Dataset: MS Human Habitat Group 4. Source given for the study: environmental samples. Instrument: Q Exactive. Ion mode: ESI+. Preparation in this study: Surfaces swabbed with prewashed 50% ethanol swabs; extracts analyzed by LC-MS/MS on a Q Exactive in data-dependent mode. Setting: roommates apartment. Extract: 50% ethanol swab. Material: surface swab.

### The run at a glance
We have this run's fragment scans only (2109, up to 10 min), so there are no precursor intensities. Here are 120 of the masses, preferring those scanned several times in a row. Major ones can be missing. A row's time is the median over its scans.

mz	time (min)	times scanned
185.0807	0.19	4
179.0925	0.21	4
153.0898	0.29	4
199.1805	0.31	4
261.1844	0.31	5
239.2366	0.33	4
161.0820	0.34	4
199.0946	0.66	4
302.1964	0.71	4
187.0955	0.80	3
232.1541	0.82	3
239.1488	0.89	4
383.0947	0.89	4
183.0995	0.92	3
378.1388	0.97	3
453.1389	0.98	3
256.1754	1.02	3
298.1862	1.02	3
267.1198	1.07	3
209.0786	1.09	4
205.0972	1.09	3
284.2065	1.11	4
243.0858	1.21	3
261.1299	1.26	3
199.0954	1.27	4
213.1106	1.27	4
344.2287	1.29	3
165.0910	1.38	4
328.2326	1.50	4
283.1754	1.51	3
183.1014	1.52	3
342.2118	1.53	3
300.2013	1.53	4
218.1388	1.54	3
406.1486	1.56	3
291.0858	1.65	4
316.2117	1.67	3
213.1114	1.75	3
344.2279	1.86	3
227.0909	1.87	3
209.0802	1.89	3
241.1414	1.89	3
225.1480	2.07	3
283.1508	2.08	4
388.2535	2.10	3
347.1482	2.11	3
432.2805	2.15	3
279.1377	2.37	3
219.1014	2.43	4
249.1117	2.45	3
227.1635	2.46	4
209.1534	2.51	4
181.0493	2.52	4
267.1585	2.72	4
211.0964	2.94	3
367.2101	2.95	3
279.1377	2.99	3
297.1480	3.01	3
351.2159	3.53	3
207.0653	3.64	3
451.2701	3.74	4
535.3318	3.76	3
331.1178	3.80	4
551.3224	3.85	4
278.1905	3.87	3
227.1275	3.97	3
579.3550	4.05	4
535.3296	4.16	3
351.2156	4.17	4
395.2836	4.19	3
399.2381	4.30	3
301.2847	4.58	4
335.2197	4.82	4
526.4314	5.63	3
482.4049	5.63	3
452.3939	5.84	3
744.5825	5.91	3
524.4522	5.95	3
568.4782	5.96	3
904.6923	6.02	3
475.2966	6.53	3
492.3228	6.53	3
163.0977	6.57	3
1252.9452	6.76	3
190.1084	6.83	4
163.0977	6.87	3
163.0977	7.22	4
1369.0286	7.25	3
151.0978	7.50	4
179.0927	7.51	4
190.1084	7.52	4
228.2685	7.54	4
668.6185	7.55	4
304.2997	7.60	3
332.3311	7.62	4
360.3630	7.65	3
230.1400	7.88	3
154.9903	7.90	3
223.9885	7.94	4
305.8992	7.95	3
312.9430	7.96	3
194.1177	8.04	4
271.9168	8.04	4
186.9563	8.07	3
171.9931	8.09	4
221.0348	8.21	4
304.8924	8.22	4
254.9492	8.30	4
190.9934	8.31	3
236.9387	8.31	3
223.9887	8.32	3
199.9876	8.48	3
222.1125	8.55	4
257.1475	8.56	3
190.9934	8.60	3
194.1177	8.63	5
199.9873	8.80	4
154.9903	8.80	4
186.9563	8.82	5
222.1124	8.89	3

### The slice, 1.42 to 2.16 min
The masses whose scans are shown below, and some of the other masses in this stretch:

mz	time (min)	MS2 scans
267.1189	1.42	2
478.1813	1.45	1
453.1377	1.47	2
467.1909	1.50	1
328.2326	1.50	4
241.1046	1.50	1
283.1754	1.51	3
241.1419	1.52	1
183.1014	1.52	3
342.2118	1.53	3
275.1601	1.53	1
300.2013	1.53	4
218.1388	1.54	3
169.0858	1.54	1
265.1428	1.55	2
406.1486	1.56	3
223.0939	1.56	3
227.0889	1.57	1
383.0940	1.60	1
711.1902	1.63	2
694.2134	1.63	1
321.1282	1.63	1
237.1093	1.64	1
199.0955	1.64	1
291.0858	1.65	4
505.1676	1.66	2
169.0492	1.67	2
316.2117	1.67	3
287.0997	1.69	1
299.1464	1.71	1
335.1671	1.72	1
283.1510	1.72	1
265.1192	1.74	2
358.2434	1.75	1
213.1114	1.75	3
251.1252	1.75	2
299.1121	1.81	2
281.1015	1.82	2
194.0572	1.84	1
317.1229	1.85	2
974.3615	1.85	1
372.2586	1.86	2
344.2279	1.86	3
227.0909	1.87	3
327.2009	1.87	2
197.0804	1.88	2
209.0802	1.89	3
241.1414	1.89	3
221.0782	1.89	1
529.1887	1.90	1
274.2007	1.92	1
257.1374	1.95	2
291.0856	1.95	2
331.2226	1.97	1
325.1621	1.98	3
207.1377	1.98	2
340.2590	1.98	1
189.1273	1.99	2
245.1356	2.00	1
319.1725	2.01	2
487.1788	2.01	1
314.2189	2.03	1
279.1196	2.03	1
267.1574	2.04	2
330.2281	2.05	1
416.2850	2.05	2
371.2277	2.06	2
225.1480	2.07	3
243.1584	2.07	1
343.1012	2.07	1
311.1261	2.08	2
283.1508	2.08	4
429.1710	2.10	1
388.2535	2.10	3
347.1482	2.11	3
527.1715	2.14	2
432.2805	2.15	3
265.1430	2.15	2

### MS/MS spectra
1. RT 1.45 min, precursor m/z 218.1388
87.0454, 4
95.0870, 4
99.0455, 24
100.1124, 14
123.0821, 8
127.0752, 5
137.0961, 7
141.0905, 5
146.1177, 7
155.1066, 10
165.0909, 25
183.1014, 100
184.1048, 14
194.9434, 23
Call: Ion C10H20NO4+, likely [M+NH4]+ of C10H16O4; structure open. This scan alone may not settle the call.
Candidates for C10H16O4 [M+NH4]+, with the chance of each: 6,9-dioxo-decanoic acid, CC(=O)CCC(=O)CCCCC(=O)O 21% | not listed 79%
Fragment ions: 183.1014 C10H15O3+ (H2O + NH3 lost) | 165.0909 C10H13O2+ (2 H2O + NH3 lost) | 155.1066 C9H15O2+ (CH5NO2 lost) | 141.0905 C8H13O2+ (C2H7NO2 lost) | 137.0961 C9H13O+ | 127.0752 C7H11O2+ (C3H9NO2 lost)

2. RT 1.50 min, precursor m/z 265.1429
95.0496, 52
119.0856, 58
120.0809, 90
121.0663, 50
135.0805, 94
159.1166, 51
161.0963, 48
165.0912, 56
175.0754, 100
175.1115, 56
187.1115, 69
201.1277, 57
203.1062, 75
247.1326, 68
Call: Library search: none. No confident formula. Neutral losses: H2O to 247.1326, CH2O2 + H2O to 201.1277, C6H10O4 to 119.0856. By mass alone: 159.1166 C12H15+, 135.0805 C9H11O+, 120.0809 C8H10N+, 119.0856 C9H11+, 95.0496 C6H7O+. Often a marker: 120.0809 (phenylalanine immonium); isomers are possible.

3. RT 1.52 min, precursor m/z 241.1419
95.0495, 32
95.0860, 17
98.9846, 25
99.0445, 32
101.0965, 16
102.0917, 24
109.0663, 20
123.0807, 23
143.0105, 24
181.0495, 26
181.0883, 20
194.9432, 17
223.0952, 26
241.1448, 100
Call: Ion formula C13H21O4+; adduct and structure open. This scan alone may not settle the call.

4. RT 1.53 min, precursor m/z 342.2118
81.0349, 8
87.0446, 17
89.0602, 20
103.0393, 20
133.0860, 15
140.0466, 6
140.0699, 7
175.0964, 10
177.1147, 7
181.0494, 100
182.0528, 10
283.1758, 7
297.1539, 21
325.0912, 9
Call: Tentative composition C14H32NO8+.
Fragment ions: 297.1539 C12H25O8+ (C2H7N lost) | 283.1758 C12H27O7+ (C2H5NO lost) | 181.0494 C9H9O4+ | 175.0964 C8H15O4+ | 103.0393 C4H7O3+ | 89.0602 C4H9O2+ | 87.0446 C4H7O2+

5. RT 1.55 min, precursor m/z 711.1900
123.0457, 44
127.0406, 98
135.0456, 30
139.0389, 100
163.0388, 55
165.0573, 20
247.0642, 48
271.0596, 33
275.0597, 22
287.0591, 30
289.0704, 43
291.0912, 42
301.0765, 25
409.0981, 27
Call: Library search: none. No confident formula. By mass alone: 139.0389 C7H7O3+.

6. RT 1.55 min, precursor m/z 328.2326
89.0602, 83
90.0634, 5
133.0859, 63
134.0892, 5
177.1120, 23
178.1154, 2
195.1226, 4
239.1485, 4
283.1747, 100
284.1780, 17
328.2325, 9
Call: Tentatively CCOCCOCCOCCOCCOCCOCCO (C14H30O7, [M+NH4]+).
Candidates for C14H30O7 [M+NH4]+, with the chance of each: CCOCCOCCOCCOCCOCCOCCO 62% | not listed 38%
Fragment ions: 328.2325 C14H34NO7+ (precursor) | 283.1747 C12H27O7+ (C2H7N lost) | 239.1485 C10H23O6+ (C4H11NO lost) | 195.1226 C8H19O5+ | 177.1120 C8H17O4+ | 89.0602 C4H9O2+

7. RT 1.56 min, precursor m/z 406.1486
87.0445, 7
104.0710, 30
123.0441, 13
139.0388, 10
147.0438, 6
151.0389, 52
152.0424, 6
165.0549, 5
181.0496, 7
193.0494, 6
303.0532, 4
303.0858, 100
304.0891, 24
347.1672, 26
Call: Ion C20H24NO8+, likely [M+H]+ of C20H23NO8; structure open.
Candidates for C20H23NO8 [M+H]+, with the chance of each: O=C(O)CCCNCc1c(O)cc(O)c2c1OC(c1ccc(O)c(O)c1)C(O)C2 (in silico) 14% | not listed 86%
Fragment ions: 303.0858 C16H15O6+ | 193.0494 C10H9O4+ | 181.0496 C9H9O4+ | 165.0549 C9H9O3+ | 151.0389 C8H7O3+ | 147.0438 C9H7O2+ | 139.0388 C7H7O3+ | 123.0441 C7H7O2+ | 104.0710 C4H10NO2+ | 87.0445 C4H7O2+

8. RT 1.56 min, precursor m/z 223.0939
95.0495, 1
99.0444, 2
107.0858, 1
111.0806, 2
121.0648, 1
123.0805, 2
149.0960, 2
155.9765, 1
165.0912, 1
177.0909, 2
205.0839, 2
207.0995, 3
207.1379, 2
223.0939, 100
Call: Elutes with scan 1, and the two masses fit one molecule, C10H16O4, as [M+NH4]+ there and [M+Na]+ here. So this ion is probably C10H16NaO4+.

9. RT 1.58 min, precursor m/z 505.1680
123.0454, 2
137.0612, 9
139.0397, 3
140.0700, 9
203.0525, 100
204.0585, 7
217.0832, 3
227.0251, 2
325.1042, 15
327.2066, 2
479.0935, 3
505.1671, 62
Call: Tentatively Hovetrichoside A, COc1cc(C(CO)C(OC2OC(CO)C(O)C(O)C2O)c2ccc(O)c(OC)c2)ccc1O or a related isomer (C23H30O11, [M+Na]+). This scan alone may not settle the call.
Fragment ions: 505.1671 C23H30NaO11+ (precursor) | 325.1042 C17H18NaO5+ | 203.0525 C6H12NaO6+

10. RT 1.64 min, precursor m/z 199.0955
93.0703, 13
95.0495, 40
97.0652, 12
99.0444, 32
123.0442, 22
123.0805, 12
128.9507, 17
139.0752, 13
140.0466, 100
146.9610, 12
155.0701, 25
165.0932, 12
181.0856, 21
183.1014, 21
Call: Tentative composition C10H15O4+. This scan alone may not settle the call.
Fragment ions: 181.0856 C10H13O3+ (H2O lost) | 155.0701 C8H11O3+ (C2H4O lost) | 140.0466 C7H8O3+• | 139.0752 C8H11O2+ (C2H4O2 lost) | 123.0805 C8H11O+ (C2H4O3 lost) | 123.0442 C7H7O2+ (C3H8O2 lost) | 99.0444 C5H7O2+ | 97.0652 C6H9O+ | 95.0495 C6H7O+ | 93.0703 C7H9+

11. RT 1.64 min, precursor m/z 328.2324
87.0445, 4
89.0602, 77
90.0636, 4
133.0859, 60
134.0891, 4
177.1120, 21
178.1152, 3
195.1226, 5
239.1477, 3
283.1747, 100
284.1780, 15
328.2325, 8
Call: Tentatively CCOCCOCCOCCOCCOCCOCCO (C14H30O7, [M+NH4]+). Likely class: Organooxygen compounds.
Candidates for C14H30O7 [M+NH4]+, with the chance of each: CCOCCOCCOCCOCCOCCOCCO 62% | not listed 38%
Fragment ions: 328.2325 C14H34NO7+ (precursor) | 283.1747 C12H27O7+ (C2H7N lost) | 195.1226 C8H19O5+ | 177.1120 C8H17O4+ | 89.0602 C4H9O2+ | 87.0445 C4H7O2+

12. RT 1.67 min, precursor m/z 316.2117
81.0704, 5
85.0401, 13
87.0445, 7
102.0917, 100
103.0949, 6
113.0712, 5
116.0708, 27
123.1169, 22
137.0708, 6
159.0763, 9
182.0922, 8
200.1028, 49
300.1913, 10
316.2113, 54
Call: Ion C16H30NO5+, likely [M+H]+ of C16H29NO5; structure open.
Candidates for C16H29NO5 [M+H]+, with the chance of each: COC(=O)CCC(=O)OCCN1C(C)(C)CC(O)CC1(C)C 13% | not listed 87%
Fragment ions: 316.2113 C16H30NO5+ (precursor) | 123.1169 C9H15+ | 116.0708 C5H10NO2+ | 102.0917 C5H12NO+ | 87.0445 C4H7O2+ | 81.0704 C6H9+

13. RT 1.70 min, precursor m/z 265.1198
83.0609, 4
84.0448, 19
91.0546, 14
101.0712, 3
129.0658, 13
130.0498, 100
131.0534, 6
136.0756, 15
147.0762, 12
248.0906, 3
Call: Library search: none. No confident formula. By mass alone: 147.0762 C5H11N2O3+, 136.0756 C8H10NO+, 130.0498 C5H8NO3+, 129.0658 C5H9N2O2+, 91.0546 C7H7+, 84.0448 C4H6NO+. Often a marker: 136.0756 (tyrosine immonium), 84.0448 (glutamate or glutamine fragment); isomers are possible.

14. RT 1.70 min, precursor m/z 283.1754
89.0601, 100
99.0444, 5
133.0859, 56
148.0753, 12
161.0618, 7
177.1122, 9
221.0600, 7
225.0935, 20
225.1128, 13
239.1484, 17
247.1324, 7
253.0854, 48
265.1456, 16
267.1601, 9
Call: [M+H]+ of C12H26O7, probably Hexaethylene glycol, OCCOCCOCCOCCOCCOCCO.
Candidates for C12H26O7 [M+H]+, with the chance of each: Hexaethylene glycol, OCCOCCOCCOCCOCCOCCO 82% | not listed 18%
Fragment ions: 239.1484 C10H23O6+ (C2H4O lost) | 177.1122 C8H17O4+ | 99.0444 C5H7O2+ | 89.0601 C4H9O2+

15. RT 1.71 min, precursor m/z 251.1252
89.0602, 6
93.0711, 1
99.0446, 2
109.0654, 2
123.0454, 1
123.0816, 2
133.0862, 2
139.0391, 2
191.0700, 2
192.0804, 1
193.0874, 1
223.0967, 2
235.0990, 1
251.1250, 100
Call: Tentative composition C12H20NaO4+. This scan alone may not settle the call.

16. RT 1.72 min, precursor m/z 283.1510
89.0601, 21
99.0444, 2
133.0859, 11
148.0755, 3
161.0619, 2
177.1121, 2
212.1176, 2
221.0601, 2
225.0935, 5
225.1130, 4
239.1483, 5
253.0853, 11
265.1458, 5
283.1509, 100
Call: Tentative composition C13H24NaO5+.
Fragment ions: 283.1509 C13H24NaO5+ (precursor) | 177.1121 C8H17O4+ | 99.0444 C5H7O2+ | 89.0601 C4H9O2+

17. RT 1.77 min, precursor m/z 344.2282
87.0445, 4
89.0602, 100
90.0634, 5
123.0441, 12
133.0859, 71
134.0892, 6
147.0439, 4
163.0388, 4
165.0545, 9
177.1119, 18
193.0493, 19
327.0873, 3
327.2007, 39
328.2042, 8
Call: [M+NH4]+ of C14H30O8, probably heptaethylene glycol, OCCOCCOCCOCCOCCOCCOCCO.
Candidates for C14H30O8 [M+NH4]+, with the chance of each: heptaethylene glycol, OCCOCCOCCOCCOCCOCCOCCO 80% | not listed 20%
Fragment ions: 327.2007 C14H31O8+ (NH3 lost) | 177.1119 C8H17O4+ | 165.0545 C9H9O3+ | 123.0441 C7H7O2+ | 89.0602 C4H9O2+

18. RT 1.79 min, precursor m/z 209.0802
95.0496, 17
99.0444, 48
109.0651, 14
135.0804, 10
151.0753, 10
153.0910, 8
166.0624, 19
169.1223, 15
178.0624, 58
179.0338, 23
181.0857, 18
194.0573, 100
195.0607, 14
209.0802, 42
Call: Ion C11H13O4+, likely [M+H]+ of C11H12O4; structure open.
Candidates for C11H12O4 [M+H]+, with the chance of each: 4,6,7-trimethoxy-1-benzofuran, COc1cc(OC)c2ccoc2c1OC 21% | 4,5,7-trimethoxy-2-benzofuran, COc1cc(OC)c2cocc2c1OC 4% | 4,5,6-trimethoxy-1-benzofuran, COc1cc2occc2c(OC)c1OC 4% | not listed 71%
Fragment ions: 209.0802 C11H13O4+ (precursor) | 194.0573 C10H10O4+• | 181.0857 C10H13O3+ (CO lost) | 179.0338 C9H7O4+ (C2H6 lost) | 178.0624 C10H10O3+• | 166.0624 C9H10O3+• | 153.0910 C9H13O2+ (C2O2 lost) | 151.0753 C9H11O2+ (C2H2O2 lost) | 135.0804 C9H11O+ (C2H2O3 lost) | 109.0651 C7H9O+ | 99.0444 C5H7O2+ | 95.0496 C6H7O+

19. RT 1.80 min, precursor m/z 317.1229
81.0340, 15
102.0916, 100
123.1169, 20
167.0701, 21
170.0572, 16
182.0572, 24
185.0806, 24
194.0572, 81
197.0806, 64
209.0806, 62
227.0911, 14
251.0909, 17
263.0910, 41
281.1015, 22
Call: Ion C14H21O8+, likely [M+H]+ of C14H20O8; structure open.
Fragment ions: 281.1015 C14H17O6+ (2 H2O lost) | 263.0910 C14H15O5+ (3 H2O lost) | 251.0909 C13H15O5+ | 227.0911 C11H15O5+ (C3H6O3 lost) | 209.0806 C11H13O4+ | 197.0806 C10H13O4+ | 194.0572 C10H10O4+• | 185.0806 C9H13O4+ | 182.0572 C9H10O4+• | 170.0572 C8H10O4+• | 167.0701 C9H11O3+ | 123.1169 C9H15+ | 81.0340 C5H5O+

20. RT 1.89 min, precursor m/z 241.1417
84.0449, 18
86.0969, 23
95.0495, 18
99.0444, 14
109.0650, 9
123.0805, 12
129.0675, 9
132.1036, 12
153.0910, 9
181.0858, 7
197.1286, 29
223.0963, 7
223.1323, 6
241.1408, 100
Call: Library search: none. No confident formula. Neutral losses: H2O to 223.1323. By mass alone: 123.0805 C8H11O+, 109.0650 C7H9O+, 86.0969 C5H12N+. Often a marker: 86.0969 (leucine or isoleucine immonium); isomers are possible.

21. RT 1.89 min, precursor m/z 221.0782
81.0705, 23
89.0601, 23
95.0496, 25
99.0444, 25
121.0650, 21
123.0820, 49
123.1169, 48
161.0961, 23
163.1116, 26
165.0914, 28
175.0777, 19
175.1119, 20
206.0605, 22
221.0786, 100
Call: Tentative composition C10H14NaO4+. Some main peaks are unassigned, so the spectrum may be mixed.

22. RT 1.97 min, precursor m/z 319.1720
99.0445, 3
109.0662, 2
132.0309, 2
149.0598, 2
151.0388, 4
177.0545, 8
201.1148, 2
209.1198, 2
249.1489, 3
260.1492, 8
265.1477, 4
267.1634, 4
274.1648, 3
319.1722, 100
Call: Tentative composition C13H28NaO7+. This ion alone may not settle the call.

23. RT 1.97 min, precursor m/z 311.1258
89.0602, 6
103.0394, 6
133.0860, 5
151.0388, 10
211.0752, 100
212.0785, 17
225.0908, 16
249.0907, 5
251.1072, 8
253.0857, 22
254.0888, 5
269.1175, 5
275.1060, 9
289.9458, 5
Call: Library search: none. Tentative formulas, best first: C11H23N2O6S+, score 0.12. By mass alone: 103.0394 C4H7O3+, 89.0602 C4H9O2+.

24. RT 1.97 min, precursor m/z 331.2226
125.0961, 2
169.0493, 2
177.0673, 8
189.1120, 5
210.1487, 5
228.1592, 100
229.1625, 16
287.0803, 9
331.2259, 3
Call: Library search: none. Tentative formulas, best first: C16H31N2O5+, score 0.54. Top candidate: [M+H]+ of C16H30N2O5. Under C16H31N2O5+: assigned ions: 228.1592 C12H22NO3+, 210.1487 C12H20NO2+, 189.1120 C9H17O4+.

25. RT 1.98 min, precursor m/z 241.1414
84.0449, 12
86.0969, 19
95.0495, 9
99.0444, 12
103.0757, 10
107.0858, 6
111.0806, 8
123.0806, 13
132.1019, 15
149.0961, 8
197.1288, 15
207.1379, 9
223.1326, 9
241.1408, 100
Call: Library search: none. No confident formula. By mass alone: 132.1019 C6H14NO2+, 103.0757 C5H11O2+, 86.0969 C5H12N+. Often a marker: 86.0969 (leucine or isoleucine immonium); isomers are possible.

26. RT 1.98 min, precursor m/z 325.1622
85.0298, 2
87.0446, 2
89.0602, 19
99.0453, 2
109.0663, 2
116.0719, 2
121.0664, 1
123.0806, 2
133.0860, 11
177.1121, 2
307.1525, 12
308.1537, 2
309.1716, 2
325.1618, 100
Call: Tentative composition C15H26NaO6+.
Fragment ions: 325.1618 C15H26NaO6+ (precursor) | 307.1525 C15H24NaO5+ (H2O lost) | 177.1121 C8H17O4+ | 123.0806 C8H11O+ | 89.0602 C4H9O2+ | 87.0446 C4H7O2+

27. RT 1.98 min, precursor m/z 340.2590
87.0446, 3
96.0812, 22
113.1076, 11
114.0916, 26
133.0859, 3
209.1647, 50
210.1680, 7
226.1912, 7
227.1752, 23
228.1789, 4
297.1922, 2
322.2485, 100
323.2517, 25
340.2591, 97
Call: [M+H]+ of C18H33N3O3, probably O=C1CCCCCNC(=O)CCCCCNC(=O)CCCCCN1.
Candidates for C18H33N3O3 [M+H]+, with the chance of each: O=C1CCCCCNC(=O)CCCCCNC(=O)CCCCCN1 73% | not listed 27%
Fragment ions: 340.2591 C18H34N3O3+ (precursor) | 322.2485 C18H32N3O2+ (H2O lost) | 227.1752 C12H23N2O2+ | 226.1912 C12H24N3O+ | 209.1647 C12H21N2O+ | 114.0916 C6H12NO+ | 113.1076 C6H13N2+ | 96.0812 C6H10N+

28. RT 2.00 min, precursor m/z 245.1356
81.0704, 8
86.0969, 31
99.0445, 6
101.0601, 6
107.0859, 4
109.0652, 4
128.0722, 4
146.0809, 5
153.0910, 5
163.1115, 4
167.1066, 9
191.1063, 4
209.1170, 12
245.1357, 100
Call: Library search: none. No confident formula. By mass alone: 107.0859 C8H11+, 81.0704 C6H9+.

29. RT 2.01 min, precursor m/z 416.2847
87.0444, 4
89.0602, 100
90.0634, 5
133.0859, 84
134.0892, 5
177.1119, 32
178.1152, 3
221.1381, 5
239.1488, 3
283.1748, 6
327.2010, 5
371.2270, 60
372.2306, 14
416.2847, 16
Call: Ion C18H42NO9+, likely [M+NH4]+ of C18H38O9; structure open.
Candidates for C18H38O9 [M+NH4]+, with the chance of each: 3,6,9,12,15,18,21,24-octaoxahexacosan-1-ol, CCOCCOCCOCCOCCOCCOCCOCCOCCO 41% | not listed 59%
Fragment ions: 416.2847 C18H42NO9+ (precursor) | 371.2270 C16H35O9+ (C2H7N lost) | 327.2010 C14H31O8+ (C4H11NO lost) | 283.1748 C12H27O7+ | 221.1381 C10H21O5+ | 177.1119 C8H17O4+ | 89.0602 C4H9O2+

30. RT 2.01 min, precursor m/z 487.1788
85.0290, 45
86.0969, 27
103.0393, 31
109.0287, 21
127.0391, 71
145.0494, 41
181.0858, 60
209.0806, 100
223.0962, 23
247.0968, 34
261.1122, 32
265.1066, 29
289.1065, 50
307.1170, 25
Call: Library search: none. No confident formula. Neutral losses: C6H12O6 to 307.1170. By mass alone: 127.0391 C6H7O3+, 109.0287 C6H5O2+, 103.0393 C4H7O3+, 86.0969 C5H12N+, 85.0290 C4H5O2+.

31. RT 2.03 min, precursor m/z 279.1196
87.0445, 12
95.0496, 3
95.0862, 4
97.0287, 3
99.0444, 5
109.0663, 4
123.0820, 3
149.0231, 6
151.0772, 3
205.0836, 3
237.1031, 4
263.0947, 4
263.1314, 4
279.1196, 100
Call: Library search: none. No confident formula. By mass alone: 99.0444 C5H7O2+, 97.0287 C5H5O2+, 95.0862 C7H11+, 95.0496 C6H7O+, 87.0445 C4H7O2+.

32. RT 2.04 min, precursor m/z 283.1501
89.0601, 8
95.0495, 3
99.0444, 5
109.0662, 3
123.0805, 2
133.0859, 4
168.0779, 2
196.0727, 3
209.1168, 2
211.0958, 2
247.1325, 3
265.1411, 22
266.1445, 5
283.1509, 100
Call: Ion C13H24NaO5+, likely [M+Na]+ of C13H24O5; structure open.
Fragment ions: 283.1509 C13H24NaO5+ (precursor) | 265.1411 C13H22NaO4+ (H2O lost) | 209.1168 C12H17O3+ | 123.0805 C8H11O+ | 99.0444 C5H7O2+ | 95.0495 C6H7O+ | 89.0601 C4H9O2+

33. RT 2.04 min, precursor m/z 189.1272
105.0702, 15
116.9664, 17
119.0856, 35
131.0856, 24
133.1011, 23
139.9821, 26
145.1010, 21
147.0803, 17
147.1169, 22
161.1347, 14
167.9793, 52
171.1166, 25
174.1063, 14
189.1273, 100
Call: Ion formula C13H17O+; adduct and structure open.

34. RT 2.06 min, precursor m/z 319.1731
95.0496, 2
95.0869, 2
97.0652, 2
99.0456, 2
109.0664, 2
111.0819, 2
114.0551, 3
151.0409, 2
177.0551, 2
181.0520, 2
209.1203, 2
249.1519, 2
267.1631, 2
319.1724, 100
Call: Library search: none. No confident formula. By mass alone: 114.0551 C5H8NO2+, 97.0652 C6H9O+, 95.0496 C6H7O+.

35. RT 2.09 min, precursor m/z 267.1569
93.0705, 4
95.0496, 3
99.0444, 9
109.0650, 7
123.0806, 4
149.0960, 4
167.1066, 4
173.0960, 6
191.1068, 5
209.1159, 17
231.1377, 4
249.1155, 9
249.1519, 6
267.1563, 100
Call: Tentative composition C13H24NaO4+. This scan alone may not settle the call.
Fragment ions: 267.1563 C13H24NaO4+ (precursor) | 209.1159 C10H18NaO3+ (C3H6O lost) | 167.1066 C10H15O2+ | 149.0960 C10H13O+ | 123.0806 C8H11O+ | 109.0650 C7H9O+ | 99.0444 C5H7O2+ | 95.0496 C6H7O+ | 93.0705 C7H9+

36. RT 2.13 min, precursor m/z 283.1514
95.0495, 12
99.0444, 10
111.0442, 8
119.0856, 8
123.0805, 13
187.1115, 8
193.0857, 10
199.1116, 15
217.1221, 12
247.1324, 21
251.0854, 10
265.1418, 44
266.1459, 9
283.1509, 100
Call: Ion C13H24NaO5+, likely [M+Na]+ of C13H24O5; structure open. This scan alone may not settle the call.
Fragment ions: 283.1509 C13H24NaO5+ (precursor) | 265.1418 C13H22NaO4+ (H2O lost) | 187.1115 C13H15O+ | 123.0805 C8H11O+ | 119.0856 C9H11+ | 111.0442 C6H7O2+ | 99.0444 C5H7O2+ | 95.0495 C6H7O+

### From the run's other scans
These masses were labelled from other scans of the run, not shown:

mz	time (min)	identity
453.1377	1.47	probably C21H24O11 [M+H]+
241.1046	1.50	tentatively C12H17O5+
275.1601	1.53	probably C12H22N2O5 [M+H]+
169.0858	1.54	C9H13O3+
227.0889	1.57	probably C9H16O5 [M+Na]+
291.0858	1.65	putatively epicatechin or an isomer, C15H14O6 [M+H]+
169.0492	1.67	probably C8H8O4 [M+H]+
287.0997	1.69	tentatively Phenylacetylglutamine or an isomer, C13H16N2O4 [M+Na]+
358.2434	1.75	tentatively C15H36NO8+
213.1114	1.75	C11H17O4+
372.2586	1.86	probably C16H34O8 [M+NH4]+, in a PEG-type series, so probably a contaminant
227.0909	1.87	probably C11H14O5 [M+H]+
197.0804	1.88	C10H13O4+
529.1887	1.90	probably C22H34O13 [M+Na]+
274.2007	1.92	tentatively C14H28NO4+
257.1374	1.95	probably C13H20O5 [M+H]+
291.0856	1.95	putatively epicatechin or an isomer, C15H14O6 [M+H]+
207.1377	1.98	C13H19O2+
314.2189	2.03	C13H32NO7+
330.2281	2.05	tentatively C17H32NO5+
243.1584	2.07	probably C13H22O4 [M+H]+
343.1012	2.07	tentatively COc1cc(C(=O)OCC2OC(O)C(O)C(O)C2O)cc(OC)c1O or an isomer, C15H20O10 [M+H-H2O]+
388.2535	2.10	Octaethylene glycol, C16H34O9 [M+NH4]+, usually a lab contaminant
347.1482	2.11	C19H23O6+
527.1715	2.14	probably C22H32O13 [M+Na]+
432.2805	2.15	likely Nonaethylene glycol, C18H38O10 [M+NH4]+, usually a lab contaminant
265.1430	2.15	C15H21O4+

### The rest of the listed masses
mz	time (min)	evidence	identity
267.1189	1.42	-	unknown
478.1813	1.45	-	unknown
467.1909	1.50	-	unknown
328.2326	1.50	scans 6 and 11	tentatively CCOCCOCCOCCOCCOCCOCCO, C14H30O7 [M+NH4]+, usually a lab contaminant
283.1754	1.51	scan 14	likely Hexaethylene glycol, C12H26O7 [M+H]+, usually a lab contaminant
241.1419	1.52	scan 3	probably C13H21O4+
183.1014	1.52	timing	probably [M+H-H2O]+ of the molecule that gives 218.1388 (C10H16O4)
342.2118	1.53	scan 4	tentatively C14H32NO8+
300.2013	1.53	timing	probably [M+NH4]+ of the molecule that gives 283.1754 (likely Hexaethylene glycol), usually a lab contaminant
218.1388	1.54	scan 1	probably C10H16O4 [M+NH4]+
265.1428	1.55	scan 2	unknown
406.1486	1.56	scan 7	probably C20H23NO8 [M+H]+
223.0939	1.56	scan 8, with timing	probably [M+Na]+ of the molecule that gives 218.1388 (C10H16O4)
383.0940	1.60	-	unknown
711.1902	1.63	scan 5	unknown
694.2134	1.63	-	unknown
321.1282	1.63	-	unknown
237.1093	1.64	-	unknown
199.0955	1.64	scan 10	tentatively C10H15O4+
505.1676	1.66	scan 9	tentatively Hovetrichoside A or an isomer, C23H30O11 [M+Na]+
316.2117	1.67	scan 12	probably C16H29NO5 [M+H]+
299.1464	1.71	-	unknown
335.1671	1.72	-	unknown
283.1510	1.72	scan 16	tentatively C13H24NaO5+
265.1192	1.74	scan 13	unknown
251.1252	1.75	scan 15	tentatively C12H20NaO4+
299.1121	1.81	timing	probably [M+H-H2O]+ of the molecule that gives 317.1229 (C14H20O8)
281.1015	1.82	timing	probably [M+H-2H2O]+ of the molecule that gives 317.1229 (C14H20O8)
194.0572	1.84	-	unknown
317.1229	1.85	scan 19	probably C14H20O8 [M+H]+
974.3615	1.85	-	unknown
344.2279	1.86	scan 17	likely heptaethylene glycol, C14H30O8 [M+NH4]+, usually a lab contaminant
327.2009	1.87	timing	probably [M+H]+ of the molecule that gives 344.2279 (likely heptaethylene glycol), usually a lab contaminant
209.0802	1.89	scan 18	probably C11H12O4 [M+H]+
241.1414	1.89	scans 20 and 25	unknown
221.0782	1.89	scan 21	tentatively C10H14NaO4+ (the spectrum may be mixed)
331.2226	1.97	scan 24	unknown
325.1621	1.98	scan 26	tentatively C15H26NaO6+
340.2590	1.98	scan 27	likely O=C1CCCCCNC(=O)CCCCCNC(=O)CCCCCN1, C18H33N3O3 [M+H]+, usually a lab contaminant
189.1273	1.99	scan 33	probably C13H17O+
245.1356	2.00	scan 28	unknown
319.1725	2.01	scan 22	tentatively C13H28NaO7+
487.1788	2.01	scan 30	unknown
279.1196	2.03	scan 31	unknown
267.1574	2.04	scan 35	tentatively C13H24NaO4+
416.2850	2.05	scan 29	probably C18H38O9 [M+NH4]+, in a PEG-type series, so probably a contaminant
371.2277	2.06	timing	probably [M+H]+ of the molecule that gives 388.2535 (Octaethylene glycol), usually a lab contaminant
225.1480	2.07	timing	probably [M+H-H2O]+ of the molecule that gives 243.1584 (C13H22O4)
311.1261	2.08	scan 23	unknown
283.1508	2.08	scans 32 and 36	probably C13H24O5 [M+Na]+
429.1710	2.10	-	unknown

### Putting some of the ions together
- At 1.51 min, 2 masses probably come from one molecule, likely Hexaethylene glycol (C12H26O7), usually a lab contaminant: 283.1754 [M+H]+ and 300.2013 [M+NH4]+.
- At 1.54 min, 3 masses probably come from one molecule, C10H16O4: 218.1388 [M+NH4]+, 223.0939 [M+Na]+ and 183.1014 [M+H-H2O]+.
- At 1.85 min, 3 masses probably come from one molecule, C14H20O8: 317.1229 [M+H]+, 299.1121 [M+H-H2O]+ and 281.1015 [M+H-2H2O]+.
- At 1.86 min, 2 masses probably come from one molecule, likely heptaethylene glycol (C14H30O8), usually a lab contaminant: 344.2279 [M+NH4]+ and 327.2009 [M+H]+.
- At 2.07 min, 2 masses probably come from one molecule, C13H22O4: 243.1584 [M+H]+ and 225.1480 [M+H-H2O]+.
- At 2.10 min, 2 masses probably come from one molecule, Octaethylene glycol (C16H34O9), usually a lab contaminant: 388.2535 [M+NH4]+ and 371.2277 [M+H]+.